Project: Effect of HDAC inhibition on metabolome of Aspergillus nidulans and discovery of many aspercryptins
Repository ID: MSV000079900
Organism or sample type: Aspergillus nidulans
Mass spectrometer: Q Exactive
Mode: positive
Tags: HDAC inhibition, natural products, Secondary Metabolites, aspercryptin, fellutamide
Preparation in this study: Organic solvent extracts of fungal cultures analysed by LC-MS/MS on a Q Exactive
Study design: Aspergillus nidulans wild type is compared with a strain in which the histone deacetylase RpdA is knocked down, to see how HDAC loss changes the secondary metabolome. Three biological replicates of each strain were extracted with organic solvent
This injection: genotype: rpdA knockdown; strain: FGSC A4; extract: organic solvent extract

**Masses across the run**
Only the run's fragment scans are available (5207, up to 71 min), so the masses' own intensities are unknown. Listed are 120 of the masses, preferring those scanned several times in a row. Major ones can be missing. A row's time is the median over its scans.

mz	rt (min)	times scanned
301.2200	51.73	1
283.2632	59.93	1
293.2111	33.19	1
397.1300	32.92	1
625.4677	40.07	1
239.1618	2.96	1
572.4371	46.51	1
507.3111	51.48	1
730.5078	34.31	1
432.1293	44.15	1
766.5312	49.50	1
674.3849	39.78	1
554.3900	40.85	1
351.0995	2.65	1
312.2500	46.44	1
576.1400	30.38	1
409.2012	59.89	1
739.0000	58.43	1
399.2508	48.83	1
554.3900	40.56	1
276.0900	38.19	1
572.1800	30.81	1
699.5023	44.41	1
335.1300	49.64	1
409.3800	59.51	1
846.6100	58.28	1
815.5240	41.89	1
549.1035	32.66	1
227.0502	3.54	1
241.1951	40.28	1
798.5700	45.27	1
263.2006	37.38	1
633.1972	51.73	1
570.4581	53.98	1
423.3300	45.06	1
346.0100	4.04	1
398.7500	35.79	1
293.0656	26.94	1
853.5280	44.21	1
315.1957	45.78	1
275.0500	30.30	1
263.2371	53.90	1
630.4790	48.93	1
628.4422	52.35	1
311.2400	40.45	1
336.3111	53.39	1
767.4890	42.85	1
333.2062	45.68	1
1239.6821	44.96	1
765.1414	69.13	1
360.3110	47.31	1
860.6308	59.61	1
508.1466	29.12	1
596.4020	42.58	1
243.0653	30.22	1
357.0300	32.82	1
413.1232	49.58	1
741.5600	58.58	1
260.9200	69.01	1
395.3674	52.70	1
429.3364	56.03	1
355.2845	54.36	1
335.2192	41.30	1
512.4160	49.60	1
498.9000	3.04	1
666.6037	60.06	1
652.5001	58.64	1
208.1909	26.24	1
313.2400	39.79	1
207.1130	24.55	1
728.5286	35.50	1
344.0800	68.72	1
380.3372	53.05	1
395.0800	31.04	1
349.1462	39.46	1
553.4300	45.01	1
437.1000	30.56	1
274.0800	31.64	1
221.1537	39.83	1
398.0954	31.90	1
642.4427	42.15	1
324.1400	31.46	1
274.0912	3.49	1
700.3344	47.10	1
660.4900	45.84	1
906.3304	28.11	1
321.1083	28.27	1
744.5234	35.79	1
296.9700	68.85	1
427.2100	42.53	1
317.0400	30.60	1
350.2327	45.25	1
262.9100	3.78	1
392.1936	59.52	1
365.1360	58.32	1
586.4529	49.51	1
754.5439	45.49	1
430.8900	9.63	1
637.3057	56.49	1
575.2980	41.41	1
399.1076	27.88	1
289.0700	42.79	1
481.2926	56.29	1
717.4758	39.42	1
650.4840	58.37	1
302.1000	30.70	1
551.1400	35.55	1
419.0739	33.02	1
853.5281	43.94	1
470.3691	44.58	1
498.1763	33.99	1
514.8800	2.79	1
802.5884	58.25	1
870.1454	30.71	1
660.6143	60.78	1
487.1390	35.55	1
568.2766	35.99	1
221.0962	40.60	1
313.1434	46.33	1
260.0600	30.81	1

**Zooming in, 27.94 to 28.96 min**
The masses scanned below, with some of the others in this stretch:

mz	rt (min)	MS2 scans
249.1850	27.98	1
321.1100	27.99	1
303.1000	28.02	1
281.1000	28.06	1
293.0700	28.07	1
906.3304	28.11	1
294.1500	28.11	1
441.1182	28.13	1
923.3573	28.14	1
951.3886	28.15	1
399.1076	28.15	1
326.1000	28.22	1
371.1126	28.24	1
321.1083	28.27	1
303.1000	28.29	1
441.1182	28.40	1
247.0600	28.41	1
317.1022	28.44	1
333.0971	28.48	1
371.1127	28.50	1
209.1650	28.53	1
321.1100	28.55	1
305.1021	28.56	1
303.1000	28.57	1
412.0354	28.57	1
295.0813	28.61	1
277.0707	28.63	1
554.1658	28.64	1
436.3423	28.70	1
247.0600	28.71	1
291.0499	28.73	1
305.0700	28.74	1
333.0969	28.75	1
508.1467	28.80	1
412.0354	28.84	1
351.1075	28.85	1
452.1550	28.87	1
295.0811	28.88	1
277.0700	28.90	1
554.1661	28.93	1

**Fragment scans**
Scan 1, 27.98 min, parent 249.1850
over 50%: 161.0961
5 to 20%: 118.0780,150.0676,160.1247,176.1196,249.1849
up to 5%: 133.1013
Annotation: Composition C16H25O2+; not identified further.
Peak assignments: 249.1849 precursor; 176.1196 C12H16O+•; 161.0961 C11H13O+ (loss of C5H12O); 160.1247 C12H16+•; 150.0676 C9H10O2+•; 133.1013 C10H13+; 118.0780 C9H10+•

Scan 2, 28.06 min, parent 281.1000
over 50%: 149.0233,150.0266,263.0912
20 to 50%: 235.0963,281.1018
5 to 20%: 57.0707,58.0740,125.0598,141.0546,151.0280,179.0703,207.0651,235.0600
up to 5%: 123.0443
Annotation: Composition C12H18NaO6+; not identified further. This ion alone may not settle the call.
Peak assignments: 281.1018 precursor; 263.0912 C12H16NaO5+ (loss of H2O); 207.0651 C11H11O4+; 179.0703 C10H11O3+; 149.0233 C8H5O3+; 141.0546 C7H9O3+; 125.0598 C7H9O2+; 123.0443 C7H7O2+; 57.0707 C4H9+

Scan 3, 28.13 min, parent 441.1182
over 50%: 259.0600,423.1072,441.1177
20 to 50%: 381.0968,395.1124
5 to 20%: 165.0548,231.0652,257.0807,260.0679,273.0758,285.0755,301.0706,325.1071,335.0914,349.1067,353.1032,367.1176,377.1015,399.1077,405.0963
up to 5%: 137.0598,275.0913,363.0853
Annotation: Ion C23H21O9+, likely [M+H]+ of C23H20O9; structure open.
Peak assignments: 441.1177 precursor; 423.1072 C23H19O8+ (loss of H2O); 405.0963 C23H17O7+ (loss of 2 H2O); 399.1077 C21H19O8+ (loss of C2H2O); 395.1124 C22H19O7+ (loss of CH2O2); 381.0968 C21H17O7+ (loss of C2H4O2); 377.1015 C22H17O6+ (loss of CH2O2 + H2O); 367.1176 C21H19O6+ (loss of C2H2O3); 353.1032 C20H17O6+ (loss of C3H4O3); 349.1067 C21H17O5+ (loss of C2H4O4); 335.0914 C20H15O5+; 325.1071 C19H17O5+; 301.0706 C16H13O6+; 285.0755 C16H13O5+; 275.0913 C15H15O5+; 273.0758 C15H13O5+; 259.0600 C14H11O5+; 257.0807 C15H13O4+; 231.0652 C13H11O4+; 165.0548 C9H9O3+; 137.0598 C8H9O2+

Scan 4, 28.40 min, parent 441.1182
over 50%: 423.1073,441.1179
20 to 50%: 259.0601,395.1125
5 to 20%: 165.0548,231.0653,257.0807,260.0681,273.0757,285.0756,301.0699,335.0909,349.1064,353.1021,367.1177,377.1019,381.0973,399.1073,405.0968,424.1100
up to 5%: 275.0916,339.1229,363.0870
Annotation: Ion C23H21O9+, likely [M+H]+ of C23H20O9; structure open.
Peak assignments: 441.1179 precursor; 423.1073 C23H19O8+ (loss of H2O); 405.0968 C23H17O7+ (loss of 2 H2O); 399.1073 C21H19O8+ (loss of C2H2O); 395.1125 C22H19O7+ (loss of CH2O2); 381.0973 C21H17O7+ (loss of C2H4O2); 377.1019 C22H17O6+ (loss of CH2O2 + H2O); 367.1177 C21H19O6+ (loss of C2H2O3); 363.0870 C21H15O6+ (loss of C2H6O3); 353.1021 C20H17O6+ (loss of C3H4O3); 349.1064 C21H17O5+ (loss of C2H4O4); 339.1229 C20H19O5+; 335.0909 C20H15O5+; 301.0699 C16H13O6+; 285.0756 C16H13O5+; 275.0916 C15H15O5+; 273.0757 C15H13O5+; 259.0601 C14H11O5+; 257.0807 C15H13O4+; 231.0653 C13H11O4+; 165.0548 C9H9O3+

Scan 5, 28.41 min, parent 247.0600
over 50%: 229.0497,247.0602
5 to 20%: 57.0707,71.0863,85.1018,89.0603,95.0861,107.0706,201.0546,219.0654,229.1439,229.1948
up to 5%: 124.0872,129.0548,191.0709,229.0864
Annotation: Composition C13H11O5+; not identified further.
Peak assignments: 247.0602 precursor; 229.0497 C13H9O4+ (loss of H2O); 219.0654 C12H11O4+ (loss of CO); 201.0546 C12H9O3+ (loss of CH2O2); 191.0709 C11H11O3+ (loss of C2O2)

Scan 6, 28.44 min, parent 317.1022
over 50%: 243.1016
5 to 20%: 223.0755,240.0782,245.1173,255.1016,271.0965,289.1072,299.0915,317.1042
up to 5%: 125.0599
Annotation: Ion C17H17O6+, likely [M+H]+ of C17H16O6; structure open.
Peak assignments: 317.1042 precursor; 299.0915 C17H15O5+ (loss of H2O); 289.1072 C16H17O5+ (loss of CO); 271.0965 C16H15O4+ (loss of CH2O2); 255.1016 C16H15O3+ (loss of CH2O3); 245.1173 C15H17O3+ (loss of C2O3); 243.1016 C15H15O3+ (loss of C2H2O3); 240.0782 C15H12O3+•; 223.0755 C15H11O2+ (loss of C2H6O4); 125.0599 C7H9O2+

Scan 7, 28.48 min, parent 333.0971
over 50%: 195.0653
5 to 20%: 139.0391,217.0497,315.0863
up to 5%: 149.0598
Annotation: Ion C17H17O7+, likely [M+H]+ of C17H16O7; structure open.
Peak assignments: 315.0863 C17H15O6+ (loss of H2O); 217.0497 C12H9O4+; 195.0653 C10H11O4+; 149.0598 C9H9O2+; 139.0391 C7H7O3+

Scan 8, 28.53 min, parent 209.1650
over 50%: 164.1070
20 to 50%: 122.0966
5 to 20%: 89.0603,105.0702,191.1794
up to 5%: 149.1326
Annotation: Composition C12H21N2O+; not identified further.
Peak assignments: 164.1070 C10H14NO+ (loss of C2H7N); 149.1326 C11H17+ (loss of CH4N2O); 122.0966 C8H12N+ (loss of C4H9NO); 105.0702 C8H9+

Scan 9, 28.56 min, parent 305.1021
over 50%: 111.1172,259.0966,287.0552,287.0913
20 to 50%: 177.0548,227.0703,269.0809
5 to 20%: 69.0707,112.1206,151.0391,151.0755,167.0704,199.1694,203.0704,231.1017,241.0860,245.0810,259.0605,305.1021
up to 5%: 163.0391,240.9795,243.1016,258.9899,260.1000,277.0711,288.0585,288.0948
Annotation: Composition C16H17O6+; not identified further.
Peak assignments: 305.1021 precursor; 287.0913 C16H15O5+ (loss of H2O); 277.0711 C14H13O6+ (loss of C2H4); 269.0809 C16H13O4+ (loss of 2 H2O); 259.0966 C15H15O4+ (loss of CH2O2); 259.0605 C14H11O5+ (loss of C2H6O); 245.0810 C14H13O4+ (loss of C2H4O2); 243.1016 C15H15O3+ (loss of CH2O3); 241.0860 C15H13O3+ (loss of CH2O2 + H2O); 231.1017 C14H15O3+ (loss of C2H2O3); 227.0703 C14H11O3+ (loss of C2H6O3); 203.0704 C12H11O3+; 177.0548 C10H9O3+; 167.0704 C9H11O3+; 163.0391 C9H7O3+; 151.0755 C9H11O2+; 151.0391 C8H7O3+; 69.0707 C5H9+

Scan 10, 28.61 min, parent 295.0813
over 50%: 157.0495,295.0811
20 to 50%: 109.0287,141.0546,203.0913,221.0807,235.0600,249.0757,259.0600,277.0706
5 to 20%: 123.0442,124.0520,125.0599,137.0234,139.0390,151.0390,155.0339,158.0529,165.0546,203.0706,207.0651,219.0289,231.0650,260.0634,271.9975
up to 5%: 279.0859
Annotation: Ion C14H15O7+, likely [M+H]+ of C14H14O7; structure open.
Peak assignments: 295.0811 precursor; 277.0706 C14H13O6+ (loss of H2O); 259.0600 C14H11O5+ (loss of 2 H2O); 249.0757 C13H13O5+ (loss of CH2O2); 235.0600 C12H11O5+ (loss of C2H4O2); 231.0650 C13H11O4+ (loss of CH2O2 + H2O); 221.0807 C12H13O4+ (loss of C2H2O3); 219.0289 C11H7O5+ (loss of C3H8O2); 207.0651 C11H11O4+ (loss of C3H4O3); 203.0706 C12H11O3+ (loss of C2H4O4); 165.0546 C9H9O3+; 157.0495 C7H9O4+; 155.0339 C7H7O4+; 151.0390 C8H7O3+; 141.0546 C7H9O3+; 139.0390 C7H7O3+; 137.0234 C7H5O3+; 125.0599 C7H9O2+; 123.0442 C7H7O2+; 109.0287 C6H5O2+

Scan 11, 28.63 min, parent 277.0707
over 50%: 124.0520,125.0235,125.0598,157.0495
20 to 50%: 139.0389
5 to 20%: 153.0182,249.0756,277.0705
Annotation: Best ion formula, uncertain: C14H13O6+.
Peak assignments: 277.0705 precursor; 249.0756 C13H13O5+ (loss of CO); 157.0495 C7H9O4+; 153.0182 C7H5O4+; 139.0389 C7H7O3+; 125.0598 C7H9O2+; 125.0235 C6H5O3+; 124.0520 C7H8O2+•

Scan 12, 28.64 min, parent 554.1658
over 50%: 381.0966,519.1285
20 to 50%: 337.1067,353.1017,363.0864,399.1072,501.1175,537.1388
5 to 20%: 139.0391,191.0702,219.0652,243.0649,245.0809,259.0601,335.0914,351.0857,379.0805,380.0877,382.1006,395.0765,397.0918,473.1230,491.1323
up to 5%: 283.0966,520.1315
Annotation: Ion C28H28NO11+, likely [M+NH4]+ of C28H24O11; structure open.
Peak assignments: 537.1388 C28H25O11+ (loss of NH3); 519.1285 C28H23O10+ (loss of H2O + NH3); 501.1175 C28H21O9+ (loss of 2 H2O + NH3); 473.1230 C27H21O8+; 399.1072 C21H19O8+; 397.0918 C21H17O8+; 395.0765 C21H15O8+; 381.0966 C21H17O7+; 379.0805 C21H15O7+; 363.0864 C21H15O6+; 353.1017 C20H17O6+; 351.0857 C20H15O6+; 337.1067 C20H17O5+; 335.0914 C20H15O5+; 283.0966 C17H15O4+; 259.0601 C14H11O5+; 245.0809 C14H13O4+; 243.0649 C14H11O4+; 219.0652 C12H11O4+; 191.0702 C11H11O3+; 139.0391 C7H7O3+

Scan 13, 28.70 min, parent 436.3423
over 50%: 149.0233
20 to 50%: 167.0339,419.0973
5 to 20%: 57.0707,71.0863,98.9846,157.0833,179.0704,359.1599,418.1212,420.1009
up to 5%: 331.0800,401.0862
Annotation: Composition C26H46NO4+; not identified further. Class: Benzene and substituted derivatives.
Peak assignments: 179.0704 C10H11O3+; 167.0339 C8H7O4+; 149.0233 C8H5O3+; 71.0863 C5H11+; 57.0707 C4H9+
Ranked candidates for C26H42O4 [M+NH4]+: 25% Diisononyl phthalate, CC(C)CCCCCCOC(=O)c1ccccc1C(=O)OCCCCCCC(C)C; 6% Dinonyl phthalate, CCCCCCCCCOC(=O)c1ccccc1C(=O)OCCCCCCCCC; 4% Octyl decyl phthalate, CCCCCCCCCCOC(=O)c1ccccc1C(=O)OCCCCCCCC; 3% 2-(16-methylheptadecoxycarbonyl)benzoic acid, CC(C)CCCCCCCCCCCCCCCOC(=O)c1ccccc1C(=O)O; 62% none of these

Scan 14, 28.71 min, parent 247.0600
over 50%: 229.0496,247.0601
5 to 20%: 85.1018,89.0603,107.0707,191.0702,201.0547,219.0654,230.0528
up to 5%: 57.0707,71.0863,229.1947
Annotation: Ion C13H11O5+, likely [M+H]+ of C13H10O5; structure open.
Peak assignments: 247.0601 precursor; 229.0496 C13H9O4+ (loss of H2O); 219.0654 C12H11O4+ (loss of CO); 201.0547 C12H9O3+ (loss of CH2O2); 191.0702 C11H11O3+ (loss of C2O2)

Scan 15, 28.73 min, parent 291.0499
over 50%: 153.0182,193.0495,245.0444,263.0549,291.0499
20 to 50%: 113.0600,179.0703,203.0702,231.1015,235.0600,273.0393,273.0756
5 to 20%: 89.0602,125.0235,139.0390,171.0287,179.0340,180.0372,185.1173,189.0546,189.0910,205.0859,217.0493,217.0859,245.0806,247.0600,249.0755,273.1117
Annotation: Composition C14H11O7+; not identified further.
Peak assignments: 291.0499 precursor; 273.0393 C14H9O6+ (loss of H2O); 263.0549 C13H11O6+ (loss of CO); 247.0600 C13H11O5+ (loss of CO2); 245.0444 C13H9O5+ (loss of CH2O2); 235.0600 C12H11O5+ (loss of C2O2); 217.0493 C12H9O4+ (loss of C2H2O3); 203.0702 C12H11O3+ (loss of C2O4); 193.0495 C10H9O4+ (loss of C4H2O3); 189.0546 C11H9O3+; 179.0340 C9H7O4+; 171.0287 C7H7O5+; 153.0182 C7H5O4+; 139.0390 C7H7O3+; 125.0235 C6H5O3+

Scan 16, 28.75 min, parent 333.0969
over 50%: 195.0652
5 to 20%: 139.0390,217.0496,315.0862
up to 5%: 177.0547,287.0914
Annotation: Ion C17H17O7+, likely [M+H]+ of C17H16O7; structure open.
Peak assignments: 315.0862 C17H15O6+ (loss of H2O); 287.0914 C16H15O5+ (loss of CH2O2); 217.0496 C12H9O4+; 195.0652 C10H11O4+; 177.0547 C10H9O3+; 139.0390 C7H7O3+

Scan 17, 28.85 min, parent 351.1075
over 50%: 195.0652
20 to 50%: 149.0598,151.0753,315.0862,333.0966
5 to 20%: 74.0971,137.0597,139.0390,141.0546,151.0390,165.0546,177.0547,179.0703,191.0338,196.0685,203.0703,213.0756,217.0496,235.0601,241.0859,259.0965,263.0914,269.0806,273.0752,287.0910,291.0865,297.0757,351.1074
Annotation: Composition C17H19O8+; not identified further.
Peak assignments: 351.1074 precursor; 333.0966 C17H17O7+ (loss of H2O); 315.0862 C17H15O6+ (loss of 2 H2O); 297.0757 C17H13O5+ (loss of 3 H2O); 291.0865 C15H15O6+ (loss of C2H4O2); 287.0910 C16H15O5+ (loss of CH2O2 + H2O); 273.0752 C15H13O5+ (loss of C2H6O3); 269.0806 C16H13O4+; 263.0914 C14H15O5+ (loss of C3H4O3); 259.0965 C15H15O4+ (loss of C2H4O4); 241.0859 C15H13O3+; 235.0601 C12H11O5+; 217.0496 C12H9O4+; 213.0756 C10H13O5+; 203.0703 C12H11O3+; 195.0652 C10H11O4+; 191.0338 C10H7O4+; 179.0703 C10H11O3+; 177.0547 C10H9O3+; 165.0546 C9H9O3+; 151.0753 C9H11O2+; 151.0390 C8H7O3+; 149.0598 C9H9O2+; 141.0546 C7H9O3+; 139.0390 C7H7O3+; 137.0597 C8H9O2+

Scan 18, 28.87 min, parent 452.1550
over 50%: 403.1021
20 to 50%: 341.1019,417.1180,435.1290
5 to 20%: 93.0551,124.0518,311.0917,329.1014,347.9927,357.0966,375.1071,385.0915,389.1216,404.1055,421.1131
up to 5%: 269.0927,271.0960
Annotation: Ion C21H26NO10+, likely [M+NH4]+ of C21H22O10; structure open.
Peak assignments: 435.1290 C21H23O10+ (loss of NH3); 421.1131 C20H21O10+ (loss of CH5N); 417.1180 C21H21O9+ (loss of H2O + NH3); 403.1021 C20H19O9+; 385.0915 C20H17O8+; 375.1071 C19H19O8+ (loss of C2H7NO2); 357.0966 C19H17O7+; 341.1019 C19H17O6+; 329.1014 C18H17O6+; 311.0917 C18H15O5+; 271.0960 C16H15O4+; 93.0551 C3H9O3+

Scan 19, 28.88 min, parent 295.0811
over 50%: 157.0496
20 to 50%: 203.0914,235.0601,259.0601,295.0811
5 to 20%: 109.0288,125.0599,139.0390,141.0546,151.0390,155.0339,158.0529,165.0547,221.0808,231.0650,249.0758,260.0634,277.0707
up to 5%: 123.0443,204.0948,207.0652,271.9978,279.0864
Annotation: Ion C14H15O7+, likely [M+H]+ of C14H14O7; structure open.
Peak assignments: 295.0811 precursor; 277.0707 C14H13O6+ (loss of H2O); 259.0601 C14H11O5+ (loss of 2 H2O); 249.0758 C13H13O5+ (loss of CH2O2); 235.0601 C12H11O5+ (loss of C2H4O2); 231.0650 C13H11O4+ (loss of CH2O2 + H2O); 221.0808 C12H13O4+ (loss of C2H2O3); 207.0652 C11H11O4+ (loss of C3H4O3); 165.0547 C9H9O3+; 157.0496 C7H9O4+; 155.0339 C7H7O4+; 151.0390 C8H7O3+; 141.0546 C7H9O3+; 139.0390 C7H7O3+; 125.0599 C7H9O2+; 123.0443 C7H7O2+; 109.0288 C6H5O2+

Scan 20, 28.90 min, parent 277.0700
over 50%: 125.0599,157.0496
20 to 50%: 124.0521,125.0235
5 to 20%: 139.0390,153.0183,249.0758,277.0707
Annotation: Best ion formula, uncertain: C14H13O6+.
Peak assignments: 277.0707 precursor; 249.0758 C13H13O5+ (loss of CO); 157.0496 C7H9O4+; 153.0183 C7H5O4+; 139.0390 C7H7O3+; 125.0599 C7H9O2+; 125.0235 C6H5O3+; 124.0521 C7H8O2+•

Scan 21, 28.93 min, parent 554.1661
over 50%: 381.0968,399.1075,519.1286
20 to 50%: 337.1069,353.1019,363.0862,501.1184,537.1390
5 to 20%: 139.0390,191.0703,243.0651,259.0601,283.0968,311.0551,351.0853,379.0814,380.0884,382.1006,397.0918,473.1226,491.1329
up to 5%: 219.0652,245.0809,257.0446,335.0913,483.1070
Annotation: Ion C28H28NO11+, likely [M+NH4]+ of C28H24O11; structure open.
Peak assignments: 537.1390 C28H25O11+ (loss of NH3); 519.1286 C28H23O10+ (loss of H2O + NH3); 501.1184 C28H21O9+ (loss of 2 H2O + NH3); 491.1329 C27H23O9+ (loss of CH5NO2); 483.1070 C28H19O8+; 473.1226 C27H21O8+; 399.1075 C21H19O8+; 397.0918 C21H17O8+; 381.0968 C21H17O7+; 379.0814 C21H15O7+; 363.0862 C21H15O6+; 353.1019 C20H17O6+; 337.1069 C20H17O5+; 335.0913 C20H15O5+; 311.0551 C17H11O6+; 283.0968 C17H15O4+; 259.0601 C14H11O5+; 257.0446 C14H9O5+; 245.0809 C14H13O4+; 243.0651 C14H11O4+; 219.0652 C12H11O4+; 191.0703 C11H11O3+; 139.0390 C7H7O3+

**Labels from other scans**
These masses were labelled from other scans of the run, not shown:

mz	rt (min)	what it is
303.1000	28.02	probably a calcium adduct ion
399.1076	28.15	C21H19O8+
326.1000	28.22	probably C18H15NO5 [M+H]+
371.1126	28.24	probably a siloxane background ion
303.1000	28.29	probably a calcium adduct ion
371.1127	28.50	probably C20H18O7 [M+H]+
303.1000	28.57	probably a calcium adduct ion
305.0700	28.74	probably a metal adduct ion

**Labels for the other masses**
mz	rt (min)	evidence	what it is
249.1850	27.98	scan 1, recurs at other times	C16H25O2+ (perhaps background, or a peak's tail)
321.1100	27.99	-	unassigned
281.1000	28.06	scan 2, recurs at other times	probably C12H18NaO6+ (perhaps background, or a peak's tail)
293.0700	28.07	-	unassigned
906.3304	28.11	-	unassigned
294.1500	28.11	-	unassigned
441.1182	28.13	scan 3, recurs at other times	probably C23H20O9 [M+H]+ (perhaps background, or a peak's tail)
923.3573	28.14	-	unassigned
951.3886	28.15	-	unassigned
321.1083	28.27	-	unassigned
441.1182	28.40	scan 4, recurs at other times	probably C23H20O9 [M+H]+ (perhaps background, or a peak's tail)
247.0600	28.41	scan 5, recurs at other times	C13H11O5+ (perhaps background, or a peak's tail)
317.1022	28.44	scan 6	probably C17H16O6 [M+H]+
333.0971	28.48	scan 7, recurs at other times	probably C17H16O7 [M+H]+ (perhaps background, or a peak's tail)
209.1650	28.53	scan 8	C12H21N2O+
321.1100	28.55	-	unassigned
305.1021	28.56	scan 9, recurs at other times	C16H17O6+ (perhaps background, or a peak's tail)
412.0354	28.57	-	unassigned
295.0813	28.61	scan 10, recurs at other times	probably C14H14O7 [M+H]+ (perhaps background, or a peak's tail)
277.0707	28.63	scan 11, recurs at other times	tentatively C14H13O6+ (perhaps background, or a peak's tail)
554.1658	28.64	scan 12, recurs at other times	probably C28H24O11 [M+NH4]+ (perhaps background, or a peak's tail)
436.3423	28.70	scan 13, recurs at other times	C26H46NO4+ (perhaps background, or a peak's tail)
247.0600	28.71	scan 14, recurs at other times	probably C13H10O5 [M+H]+ (perhaps background, or a peak's tail)
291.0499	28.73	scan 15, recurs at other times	C14H11O7+ (perhaps background, or a peak's tail)
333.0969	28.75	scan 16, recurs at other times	probably C17H16O7 [M+H]+ (perhaps background, or a peak's tail)
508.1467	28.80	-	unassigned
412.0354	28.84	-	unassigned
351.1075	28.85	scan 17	C17H19O8+
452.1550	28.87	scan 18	probably C21H22O10 [M+NH4]+
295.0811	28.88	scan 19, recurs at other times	probably C14H14O7 [M+H]+ (perhaps background, or a peak's tail)
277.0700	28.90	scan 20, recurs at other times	tentatively C14H13O6+ (perhaps background, or a peak's tail)
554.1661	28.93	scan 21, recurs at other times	probably C28H24O11 [M+NH4]+ (perhaps background, or a peak's tail)